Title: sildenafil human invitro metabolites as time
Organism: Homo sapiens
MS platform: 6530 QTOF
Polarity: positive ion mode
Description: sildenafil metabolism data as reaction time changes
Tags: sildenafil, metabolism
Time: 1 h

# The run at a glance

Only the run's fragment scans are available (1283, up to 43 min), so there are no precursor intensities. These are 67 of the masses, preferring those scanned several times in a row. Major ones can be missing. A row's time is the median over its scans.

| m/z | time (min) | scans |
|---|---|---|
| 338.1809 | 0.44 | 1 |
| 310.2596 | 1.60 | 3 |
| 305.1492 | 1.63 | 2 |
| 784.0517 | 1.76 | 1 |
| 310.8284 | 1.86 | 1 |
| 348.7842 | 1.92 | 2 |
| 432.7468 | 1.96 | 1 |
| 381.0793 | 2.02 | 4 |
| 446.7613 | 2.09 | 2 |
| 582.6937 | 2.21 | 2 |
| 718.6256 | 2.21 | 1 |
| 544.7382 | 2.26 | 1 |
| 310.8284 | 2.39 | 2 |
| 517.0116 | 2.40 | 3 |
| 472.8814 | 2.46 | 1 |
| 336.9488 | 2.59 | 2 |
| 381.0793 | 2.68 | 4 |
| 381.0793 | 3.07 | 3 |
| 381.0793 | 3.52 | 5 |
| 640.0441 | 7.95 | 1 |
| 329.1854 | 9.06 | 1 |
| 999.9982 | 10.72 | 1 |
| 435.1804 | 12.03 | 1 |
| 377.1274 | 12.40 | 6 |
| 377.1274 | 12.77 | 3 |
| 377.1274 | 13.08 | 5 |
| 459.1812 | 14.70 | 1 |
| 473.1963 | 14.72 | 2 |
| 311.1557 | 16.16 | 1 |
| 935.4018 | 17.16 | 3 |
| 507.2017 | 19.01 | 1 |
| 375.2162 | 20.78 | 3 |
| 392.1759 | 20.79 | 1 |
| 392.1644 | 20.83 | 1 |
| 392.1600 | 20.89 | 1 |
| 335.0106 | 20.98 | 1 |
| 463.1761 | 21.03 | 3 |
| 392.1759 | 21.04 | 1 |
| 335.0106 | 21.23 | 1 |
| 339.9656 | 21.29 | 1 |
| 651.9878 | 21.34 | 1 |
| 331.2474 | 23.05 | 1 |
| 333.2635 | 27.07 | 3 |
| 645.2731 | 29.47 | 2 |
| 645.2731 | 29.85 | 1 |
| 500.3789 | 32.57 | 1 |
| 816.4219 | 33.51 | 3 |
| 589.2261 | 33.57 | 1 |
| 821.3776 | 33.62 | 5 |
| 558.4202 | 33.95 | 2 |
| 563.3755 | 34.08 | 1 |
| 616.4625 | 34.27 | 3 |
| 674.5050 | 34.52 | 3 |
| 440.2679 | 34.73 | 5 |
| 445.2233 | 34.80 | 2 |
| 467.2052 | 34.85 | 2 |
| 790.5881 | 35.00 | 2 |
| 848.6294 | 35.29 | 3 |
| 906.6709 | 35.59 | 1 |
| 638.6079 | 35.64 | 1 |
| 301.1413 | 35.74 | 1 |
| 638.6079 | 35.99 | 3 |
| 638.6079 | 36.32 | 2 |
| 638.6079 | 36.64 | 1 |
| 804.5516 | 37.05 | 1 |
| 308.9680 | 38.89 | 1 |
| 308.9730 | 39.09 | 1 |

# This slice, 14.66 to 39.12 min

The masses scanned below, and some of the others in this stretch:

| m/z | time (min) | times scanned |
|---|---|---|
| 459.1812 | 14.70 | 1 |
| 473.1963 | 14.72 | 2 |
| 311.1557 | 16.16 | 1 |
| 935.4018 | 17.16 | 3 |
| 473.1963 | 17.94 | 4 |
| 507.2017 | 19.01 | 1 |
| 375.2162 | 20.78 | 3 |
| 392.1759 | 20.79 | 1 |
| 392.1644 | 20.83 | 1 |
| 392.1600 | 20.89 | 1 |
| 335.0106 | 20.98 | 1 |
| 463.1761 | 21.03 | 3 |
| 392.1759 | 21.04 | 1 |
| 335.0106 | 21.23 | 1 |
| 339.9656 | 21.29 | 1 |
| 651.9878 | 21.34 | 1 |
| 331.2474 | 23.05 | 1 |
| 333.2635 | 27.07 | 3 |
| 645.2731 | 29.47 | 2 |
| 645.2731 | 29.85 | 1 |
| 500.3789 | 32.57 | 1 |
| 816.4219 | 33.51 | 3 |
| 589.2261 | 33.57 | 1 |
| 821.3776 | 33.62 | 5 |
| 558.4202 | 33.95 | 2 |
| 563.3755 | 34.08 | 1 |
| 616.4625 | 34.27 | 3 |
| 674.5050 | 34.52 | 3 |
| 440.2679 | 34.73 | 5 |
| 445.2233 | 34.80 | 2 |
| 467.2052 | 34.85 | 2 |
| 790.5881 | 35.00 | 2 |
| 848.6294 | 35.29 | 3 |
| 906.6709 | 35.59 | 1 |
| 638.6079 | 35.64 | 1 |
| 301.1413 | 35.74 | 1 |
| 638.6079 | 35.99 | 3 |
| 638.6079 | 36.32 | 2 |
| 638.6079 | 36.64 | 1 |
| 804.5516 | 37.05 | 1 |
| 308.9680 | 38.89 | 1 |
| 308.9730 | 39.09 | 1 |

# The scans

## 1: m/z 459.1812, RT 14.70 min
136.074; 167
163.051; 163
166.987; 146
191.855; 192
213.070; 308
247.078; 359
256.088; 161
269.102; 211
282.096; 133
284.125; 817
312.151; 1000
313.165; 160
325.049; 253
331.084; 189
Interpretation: Best ion formula, uncertain: C21H27N6O4S+. A better scan would help confirm this. Estimated probability 0.71.
Peaks:
- 136.074 = C6H8N4+•
- 163.051 = C8H7N2O2+
- 247.078 = C14H15O2S+
- 312.151 = C15H24N2O3S+•

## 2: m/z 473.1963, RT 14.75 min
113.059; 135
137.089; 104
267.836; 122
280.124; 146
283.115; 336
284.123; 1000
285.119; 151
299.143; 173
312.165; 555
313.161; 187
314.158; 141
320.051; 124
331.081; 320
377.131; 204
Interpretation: Best ion formula, uncertain: C22H29N6O4S+. Estimated probability 0.57.
Ranked candidates for C22H28N6O4S [M+H]+:
- 11% CCCc1nc(C)c2c(=O)[nH]c(-c3cc(S(=O)(=O)N4C=CN(C)CC4)ccc3OCC)nn12 (in silico)
- 89% other
Peaks:
- 113.059 = C6H9O2+
- 280.124 = C14H20N2O2S+•
- 299.143 = C14H23N2O3S+
- 312.165 = C19H24N2S+•
- 314.158 = C19H24NOS+
- 377.131 = C20H19N5OS+•

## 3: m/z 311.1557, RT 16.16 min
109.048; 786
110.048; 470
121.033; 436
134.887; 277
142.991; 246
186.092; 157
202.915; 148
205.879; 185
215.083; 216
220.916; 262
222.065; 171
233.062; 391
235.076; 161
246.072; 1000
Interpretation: Best ion formula, uncertain: C19H20FN2O+. Some main peaks are unassigned, so the spectrum may be mixed.

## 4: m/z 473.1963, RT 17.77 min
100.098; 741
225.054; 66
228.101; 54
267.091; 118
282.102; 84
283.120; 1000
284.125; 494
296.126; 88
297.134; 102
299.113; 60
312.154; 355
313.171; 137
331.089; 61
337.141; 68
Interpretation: Best ion formula, uncertain: C22H29N6O4S+. Estimated probability 0.57.
Ranked candidates for C22H28N6O4S [M+H]+:
- 12% CCCc1nc(C)c2c(=O)[nH]c(-c3cc(S(=O)(=O)N4C=CN(C)CC4)ccc3OCC)nn12 (in silico)
- 88% other
Peaks:
- 225.054 = C14H9O3+
- 283.120 = C17H17NO3+•
- 299.113 = C15H15N4O3+
- 331.089 = C20H15N2OS+
- 337.141 = C17H17N6O2+

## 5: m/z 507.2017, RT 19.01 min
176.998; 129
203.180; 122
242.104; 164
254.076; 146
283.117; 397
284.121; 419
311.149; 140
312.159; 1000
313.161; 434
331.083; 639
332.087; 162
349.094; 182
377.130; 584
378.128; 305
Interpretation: Likely formula C22H30N6O6S ([M+H]+, ion C22H31N6O6S+). Estimated probability 0.74.
Ranked candidates for C22H30N6O6S [M+H]+:
- 20% CCCc1nc(C)c2c(=O)[nH]c(-c3cc(S(=O)(=O)NCCNC(=O)C(C)O)ccc3OCC)nn12 (in silico)
- 80% other
Peaks:
- 203.180 = C15H23+
- 283.117 = C12H17N3O5+•
- 331.083 = C10H15N6O5S+
- 378.128 = C15H18N6O6+•

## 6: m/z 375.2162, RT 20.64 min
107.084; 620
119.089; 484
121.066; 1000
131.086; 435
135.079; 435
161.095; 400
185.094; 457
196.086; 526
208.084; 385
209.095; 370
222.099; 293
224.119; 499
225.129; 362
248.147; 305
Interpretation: The ion is C22H31O5+. Some main peaks are unassigned, so the spectrum may be mixed.

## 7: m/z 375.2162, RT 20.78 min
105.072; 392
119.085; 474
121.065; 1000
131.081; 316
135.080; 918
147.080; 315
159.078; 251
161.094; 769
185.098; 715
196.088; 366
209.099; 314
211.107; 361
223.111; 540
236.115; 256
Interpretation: Likely formula C22H30O5 ([M+H]+, ion C22H31O5+). Some main peaks are unassigned, so the spectrum may be mixed.

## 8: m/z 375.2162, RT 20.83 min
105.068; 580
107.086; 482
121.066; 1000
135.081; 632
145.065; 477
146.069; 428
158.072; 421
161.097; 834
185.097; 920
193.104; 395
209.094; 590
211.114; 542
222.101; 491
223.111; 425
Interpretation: Likely formula C22H30O5 ([M+H]+, ion C22H31O5+). Some main peaks are unassigned, so the spectrum may be mixed.

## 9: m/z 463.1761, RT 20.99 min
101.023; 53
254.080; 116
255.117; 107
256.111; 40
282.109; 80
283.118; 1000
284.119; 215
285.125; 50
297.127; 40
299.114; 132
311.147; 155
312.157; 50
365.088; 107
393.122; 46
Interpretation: Best ion formula, uncertain: C20H27N6O5S+. A better scan would help confirm this. Estimated probability 0.68.
Ranked candidates for C20H26N6O5S [M+H]+:
- 13% CCCc1nc(C)c2c(=O)[nH]c(-c3cc(S(=O)(=O)NCCNC=O)ccc3OCC)nn12 (in silico)
- 87% other
Peaks:
- 101.023 = C4H5O3+
- 255.117 = C12H19N2O2S+
- 282.109 = C12H16N3O5+
- 283.118 = C7H19N6O4S+
- 311.147 = C14H21N3O5+•
- 393.122 = C17H21N4O5S+ (loss of C3H6N2)

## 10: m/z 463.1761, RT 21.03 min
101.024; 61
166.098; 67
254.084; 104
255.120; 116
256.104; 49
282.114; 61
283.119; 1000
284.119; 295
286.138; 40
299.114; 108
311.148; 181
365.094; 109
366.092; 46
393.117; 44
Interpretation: Best ion formula, uncertain: C20H27N6O5S+. A better scan would help confirm this. Estimated probability 0.62.
Ranked candidates for C20H26N6O5S [M+H]+:
- 11% CCCc1nc(C)c2c(=O)[nH]c(-c3cc(S(=O)(=O)NCCNC=O)ccc3OCC)nn12 (in silico)
- 89% other
Peaks:
- 101.024 = C4H5O3+
- 166.098 = C8H12N3O+
- 256.104 = C9H14N5O4+
- 283.119 = C15H15N4O2+
- 299.114 = C15H15N4O3+
- 311.148 = C14H21N3O5+•
- 365.094 = C18H15N5O2S+•
- 366.092 = C19H16N3O3S+

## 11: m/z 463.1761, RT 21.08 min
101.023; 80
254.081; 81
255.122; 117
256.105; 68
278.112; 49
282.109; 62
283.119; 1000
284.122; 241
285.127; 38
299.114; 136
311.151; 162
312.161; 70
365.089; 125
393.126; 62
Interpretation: Best ion formula, uncertain: C20H27N6O5S+. A better scan would help confirm this. Estimated probability 0.67.
Ranked candidates for C20H26N6O5S [M+H]+:
- 13% CCCc1nc(C)c2c(=O)[nH]c(-c3cc(S(=O)(=O)NCCNC=O)ccc3OCC)nn12 (in silico)
- 87% other
Peaks:
- 101.023 = C4H5O3+
- 282.109 = C12H16N3O5+

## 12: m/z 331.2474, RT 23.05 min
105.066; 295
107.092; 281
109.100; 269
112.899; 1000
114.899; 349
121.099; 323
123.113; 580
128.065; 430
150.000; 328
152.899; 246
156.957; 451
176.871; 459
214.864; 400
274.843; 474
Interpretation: Best ion formula, uncertain: C18H35O5+. A better scan would help confirm this. Some main peaks are unassigned, so the spectrum may be mixed.

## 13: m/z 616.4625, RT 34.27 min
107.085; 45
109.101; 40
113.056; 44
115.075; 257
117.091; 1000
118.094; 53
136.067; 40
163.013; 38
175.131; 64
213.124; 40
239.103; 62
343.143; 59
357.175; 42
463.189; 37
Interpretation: Best ion formula, uncertain: C30H66NO11+. Estimated probability 0.54.
Ranked candidates for C30H62O11 [M+NH4]+:
- 21% PPG (10), CC(O)COC(C)COC(C)COC(C)COC(C)COC(C)COC(C)COC(C)COC(C)COC(C)CO
- 79% other
Peaks:
- 107.085 = C8H11+
- 109.101 = C8H13+
- 115.075 = C6H11O2+
- 117.091 = C6H13O2+

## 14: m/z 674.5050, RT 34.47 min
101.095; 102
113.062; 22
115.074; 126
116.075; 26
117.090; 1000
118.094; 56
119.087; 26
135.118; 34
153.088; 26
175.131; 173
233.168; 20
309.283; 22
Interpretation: [M+NH4]+ of C33H68O12; best candidate, uncertain: PPG (11), CC(O)COC(C)COC(C)COC(C)COC(C)COC(C)COC(C)COC(C)COC(C)COC(C)COC(C)CO. Estimated probability 0.66. Likely class: Organooxygen compounds.
Ranked candidates for C33H68O12 [M+NH4]+:
- 66% PPG (11), CC(O)COC(C)COC(C)COC(C)COC(C)COC(C)COC(C)COC(C)COC(C)COC(C)COC(C)CO
- 34% other
Peaks:
- 117.090 = C6H13O2+

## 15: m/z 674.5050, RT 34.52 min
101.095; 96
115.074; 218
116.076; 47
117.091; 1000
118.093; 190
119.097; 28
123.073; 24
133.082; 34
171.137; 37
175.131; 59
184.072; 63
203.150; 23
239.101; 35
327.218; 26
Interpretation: [M+NH4]+ of C33H68O12; best candidate, uncertain: PPG (11), CC(O)COC(C)COC(C)COC(C)COC(C)COC(C)COC(C)COC(C)COC(C)COC(C)COC(C)CO. Estimated probability 0.66. Likely class: Organooxygen compounds. A better scan would help confirm this.
Ranked candidates for C33H68O12 [M+NH4]+:
- 66% PPG (11), CC(O)COC(C)COC(C)COC(C)COC(C)COC(C)COC(C)COC(C)COC(C)COC(C)COC(C)CO
- 34% other
Peaks:
- 117.091 = C6H13O2+

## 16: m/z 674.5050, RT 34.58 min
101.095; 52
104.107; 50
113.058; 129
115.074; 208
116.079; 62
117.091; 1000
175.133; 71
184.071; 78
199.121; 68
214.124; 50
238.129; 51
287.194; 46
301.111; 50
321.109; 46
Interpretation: [M+NH4]+ of C33H68O12; best candidate, uncertain: PPG (11), CC(O)COC(C)COC(C)COC(C)COC(C)COC(C)COC(C)COC(C)COC(C)COC(C)COC(C)CO. Estimated probability 0.60. Likely class: Organooxygen compounds. A better scan would help confirm this.
Ranked candidates for C33H68O12 [M+NH4]+:
- 60% PPG (11), CC(O)COC(C)COC(C)COC(C)COC(C)COC(C)COC(C)COC(C)COC(C)COC(C)COC(C)CO
- 40% other
Peaks:
- 101.095 = C6H13O+
- 117.091 = C6H13O2+
- 175.133 = C9H19O3+
- 238.129 = C9H20NO6+

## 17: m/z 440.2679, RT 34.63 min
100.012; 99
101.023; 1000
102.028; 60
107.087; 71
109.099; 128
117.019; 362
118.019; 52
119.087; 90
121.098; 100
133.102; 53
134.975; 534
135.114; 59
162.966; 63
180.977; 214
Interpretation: [M+NH4]+ of C20H38O7S; best candidate, uncertain: Docusate, CCCCC(CC)COC(=O)CC(C(=O)OCC(CC)CCCC)S(=O)(=O)O. Estimated probability 0.61.
Ranked candidates for C20H38O7S [M+NH4]+:
- 61% Docusate, CCCCC(CC)COC(=O)CC(C(=O)OCC(CC)CCCC)S(=O)(=O)O
- 39% other
Peaks:
- 101.023 = C4H5O3+
- 117.019 = C4H5O4+
- 133.102 = C10H13+
- 134.975 = C3H3O4S+

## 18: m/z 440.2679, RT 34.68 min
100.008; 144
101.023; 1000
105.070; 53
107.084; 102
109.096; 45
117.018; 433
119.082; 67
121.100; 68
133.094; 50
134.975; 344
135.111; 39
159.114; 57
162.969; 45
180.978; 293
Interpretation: [M+NH4]+ of C20H38O7S; best candidate, uncertain: Docusate, CCCCC(CC)COC(=O)CC(C(=O)OCC(CC)CCCC)S(=O)(=O)O. Estimated probability 0.61.
Ranked candidates for C20H38O7S [M+NH4]+:
- 61% Docusate, CCCCC(CC)COC(=O)CC(C(=O)OCC(CC)CCCC)S(=O)(=O)O
- 39% other
Peaks:
- 101.023 = C4H5O3+
- 105.070 = C8H9+
- 117.018 = C4H5O4+
- 134.975 = C3H3O4S+
- 162.969 = C4H3O5S+

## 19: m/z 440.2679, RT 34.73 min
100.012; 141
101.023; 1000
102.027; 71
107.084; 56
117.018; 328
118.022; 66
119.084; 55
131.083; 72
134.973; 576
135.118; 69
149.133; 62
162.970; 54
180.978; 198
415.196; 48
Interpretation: [M+NH4]+ of C20H38O7S; best candidate, uncertain: Docusate, CCCCC(CC)COC(=O)CC(C(=O)OCC(CC)CCCC)S(=O)(=O)O. Estimated probability 0.61.
Ranked candidates for C20H38O7S [M+NH4]+:
- 61% Docusate, CCCCC(CC)COC(=O)CC(C(=O)OCC(CC)CCCC)S(=O)(=O)O
- 39% other
Peaks:
- 101.023 = C4H5O3+
- 117.018 = C4H5O4+
- 149.133 = C11H17+
- 162.970 = C4H3O5S+

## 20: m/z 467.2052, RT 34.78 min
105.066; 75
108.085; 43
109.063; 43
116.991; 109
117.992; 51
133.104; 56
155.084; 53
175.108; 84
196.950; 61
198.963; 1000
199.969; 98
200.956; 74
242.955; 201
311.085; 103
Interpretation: Best ion formula, uncertain: C25H32NaO7+. This ion alone may not settle the call. Some main peaks are unassigned, so the spectrum may be mixed.

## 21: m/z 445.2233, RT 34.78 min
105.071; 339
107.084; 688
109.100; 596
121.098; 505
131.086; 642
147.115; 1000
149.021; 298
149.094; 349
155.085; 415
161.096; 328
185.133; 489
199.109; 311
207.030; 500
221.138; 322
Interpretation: Elutes with scan 17, and the two masses fit one molecule, C20H38O7S, as [M+NH4]+ there and [M+Na]+ here. Without that clue: Best ion formula, uncertain: C25H33O7+. A better scan would help confirm this. Some main peaks are unassigned, so the spectrum may be mixed.

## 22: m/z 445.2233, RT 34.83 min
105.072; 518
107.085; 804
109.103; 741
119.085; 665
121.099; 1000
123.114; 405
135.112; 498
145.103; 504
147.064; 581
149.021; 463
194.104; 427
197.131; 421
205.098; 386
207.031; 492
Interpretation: Elutes with scan 17, and the two masses fit one molecule, C20H38O7S, as [M+NH4]+ there and [M+Na]+ here. Without that clue: Best ion formula, uncertain: C25H33O7+. A better scan would help confirm this. Some main peaks are unassigned, so the spectrum may be mixed.

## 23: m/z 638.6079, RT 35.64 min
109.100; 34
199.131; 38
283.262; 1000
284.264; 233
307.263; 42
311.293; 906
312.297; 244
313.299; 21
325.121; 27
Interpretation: Best ion formula, uncertain: C40H80NO4+.

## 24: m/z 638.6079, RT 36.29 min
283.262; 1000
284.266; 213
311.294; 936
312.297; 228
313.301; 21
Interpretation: Best ion formula, uncertain: C40H80NO4+.

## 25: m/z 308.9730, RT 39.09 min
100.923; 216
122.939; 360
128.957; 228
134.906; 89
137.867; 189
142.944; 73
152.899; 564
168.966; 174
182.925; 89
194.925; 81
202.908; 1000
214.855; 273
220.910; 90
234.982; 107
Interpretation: Likely inorganic or metal-containing ion. Estimated probability 0.65.

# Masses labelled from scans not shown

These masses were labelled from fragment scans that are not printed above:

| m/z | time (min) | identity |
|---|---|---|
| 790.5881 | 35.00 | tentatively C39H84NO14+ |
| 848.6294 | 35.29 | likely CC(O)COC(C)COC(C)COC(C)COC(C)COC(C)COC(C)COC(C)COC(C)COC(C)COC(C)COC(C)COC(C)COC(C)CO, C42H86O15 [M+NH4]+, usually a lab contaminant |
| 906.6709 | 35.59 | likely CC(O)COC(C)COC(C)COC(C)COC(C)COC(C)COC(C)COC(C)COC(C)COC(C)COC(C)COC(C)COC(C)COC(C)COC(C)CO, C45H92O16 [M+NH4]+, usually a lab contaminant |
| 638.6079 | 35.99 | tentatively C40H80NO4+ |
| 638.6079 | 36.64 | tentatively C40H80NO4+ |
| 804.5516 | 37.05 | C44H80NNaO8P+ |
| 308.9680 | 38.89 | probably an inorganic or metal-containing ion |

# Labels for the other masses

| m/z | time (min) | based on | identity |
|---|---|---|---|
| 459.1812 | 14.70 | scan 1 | tentatively C21H27N6O4S+ |
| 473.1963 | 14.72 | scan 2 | tentatively C22H29N6O4S+ |
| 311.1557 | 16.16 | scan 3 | tentatively C19H20FN2O+ (the spectrum may be mixed) |
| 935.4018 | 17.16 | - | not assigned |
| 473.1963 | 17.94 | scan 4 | tentatively C22H29N6O4S+ |
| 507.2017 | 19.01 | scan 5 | probably C22H30N6O6S [M+H]+ |
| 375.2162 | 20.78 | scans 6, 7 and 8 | probably C22H30O5 [M+H]+ (the spectrum may be mixed) |
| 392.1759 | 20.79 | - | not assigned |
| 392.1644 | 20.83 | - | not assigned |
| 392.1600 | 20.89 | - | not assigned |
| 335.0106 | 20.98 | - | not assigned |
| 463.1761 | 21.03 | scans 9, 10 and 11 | tentatively C20H27N6O5S+ |
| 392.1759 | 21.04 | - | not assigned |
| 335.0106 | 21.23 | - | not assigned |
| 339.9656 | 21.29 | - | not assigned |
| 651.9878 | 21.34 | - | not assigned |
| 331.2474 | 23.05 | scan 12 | tentatively C18H35O5+ (the spectrum may be mixed) |
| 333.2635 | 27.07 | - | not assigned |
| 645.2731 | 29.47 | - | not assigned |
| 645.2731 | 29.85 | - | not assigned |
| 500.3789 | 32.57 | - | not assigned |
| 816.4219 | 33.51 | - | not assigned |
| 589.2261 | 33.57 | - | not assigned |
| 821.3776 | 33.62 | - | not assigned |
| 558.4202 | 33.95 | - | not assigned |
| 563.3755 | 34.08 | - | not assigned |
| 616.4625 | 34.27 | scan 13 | tentatively C30H66NO11+ |
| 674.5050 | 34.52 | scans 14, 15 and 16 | tentatively PPG (11), C33H68O12 [M+NH4]+, usually a lab contaminant |
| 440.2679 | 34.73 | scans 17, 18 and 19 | tentatively Docusate, C20H38O7S [M+NH4]+, usually a lab contaminant |
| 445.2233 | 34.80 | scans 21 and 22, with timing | tentatively C25H33O7+ (the spectrum may be mixed), though it may just be [M+Na]+ of the molecule that gives 440.2679 (tentatively Docusate), usually a lab contaminant |
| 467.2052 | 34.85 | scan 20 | tentatively C25H32NaO7+ (the spectrum may be mixed) |
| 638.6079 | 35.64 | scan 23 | tentatively C40H80NO4+ |
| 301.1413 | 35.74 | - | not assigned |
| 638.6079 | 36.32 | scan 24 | tentatively C40H80NO4+ |
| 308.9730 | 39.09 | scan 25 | probably an inorganic or metal-containing ion |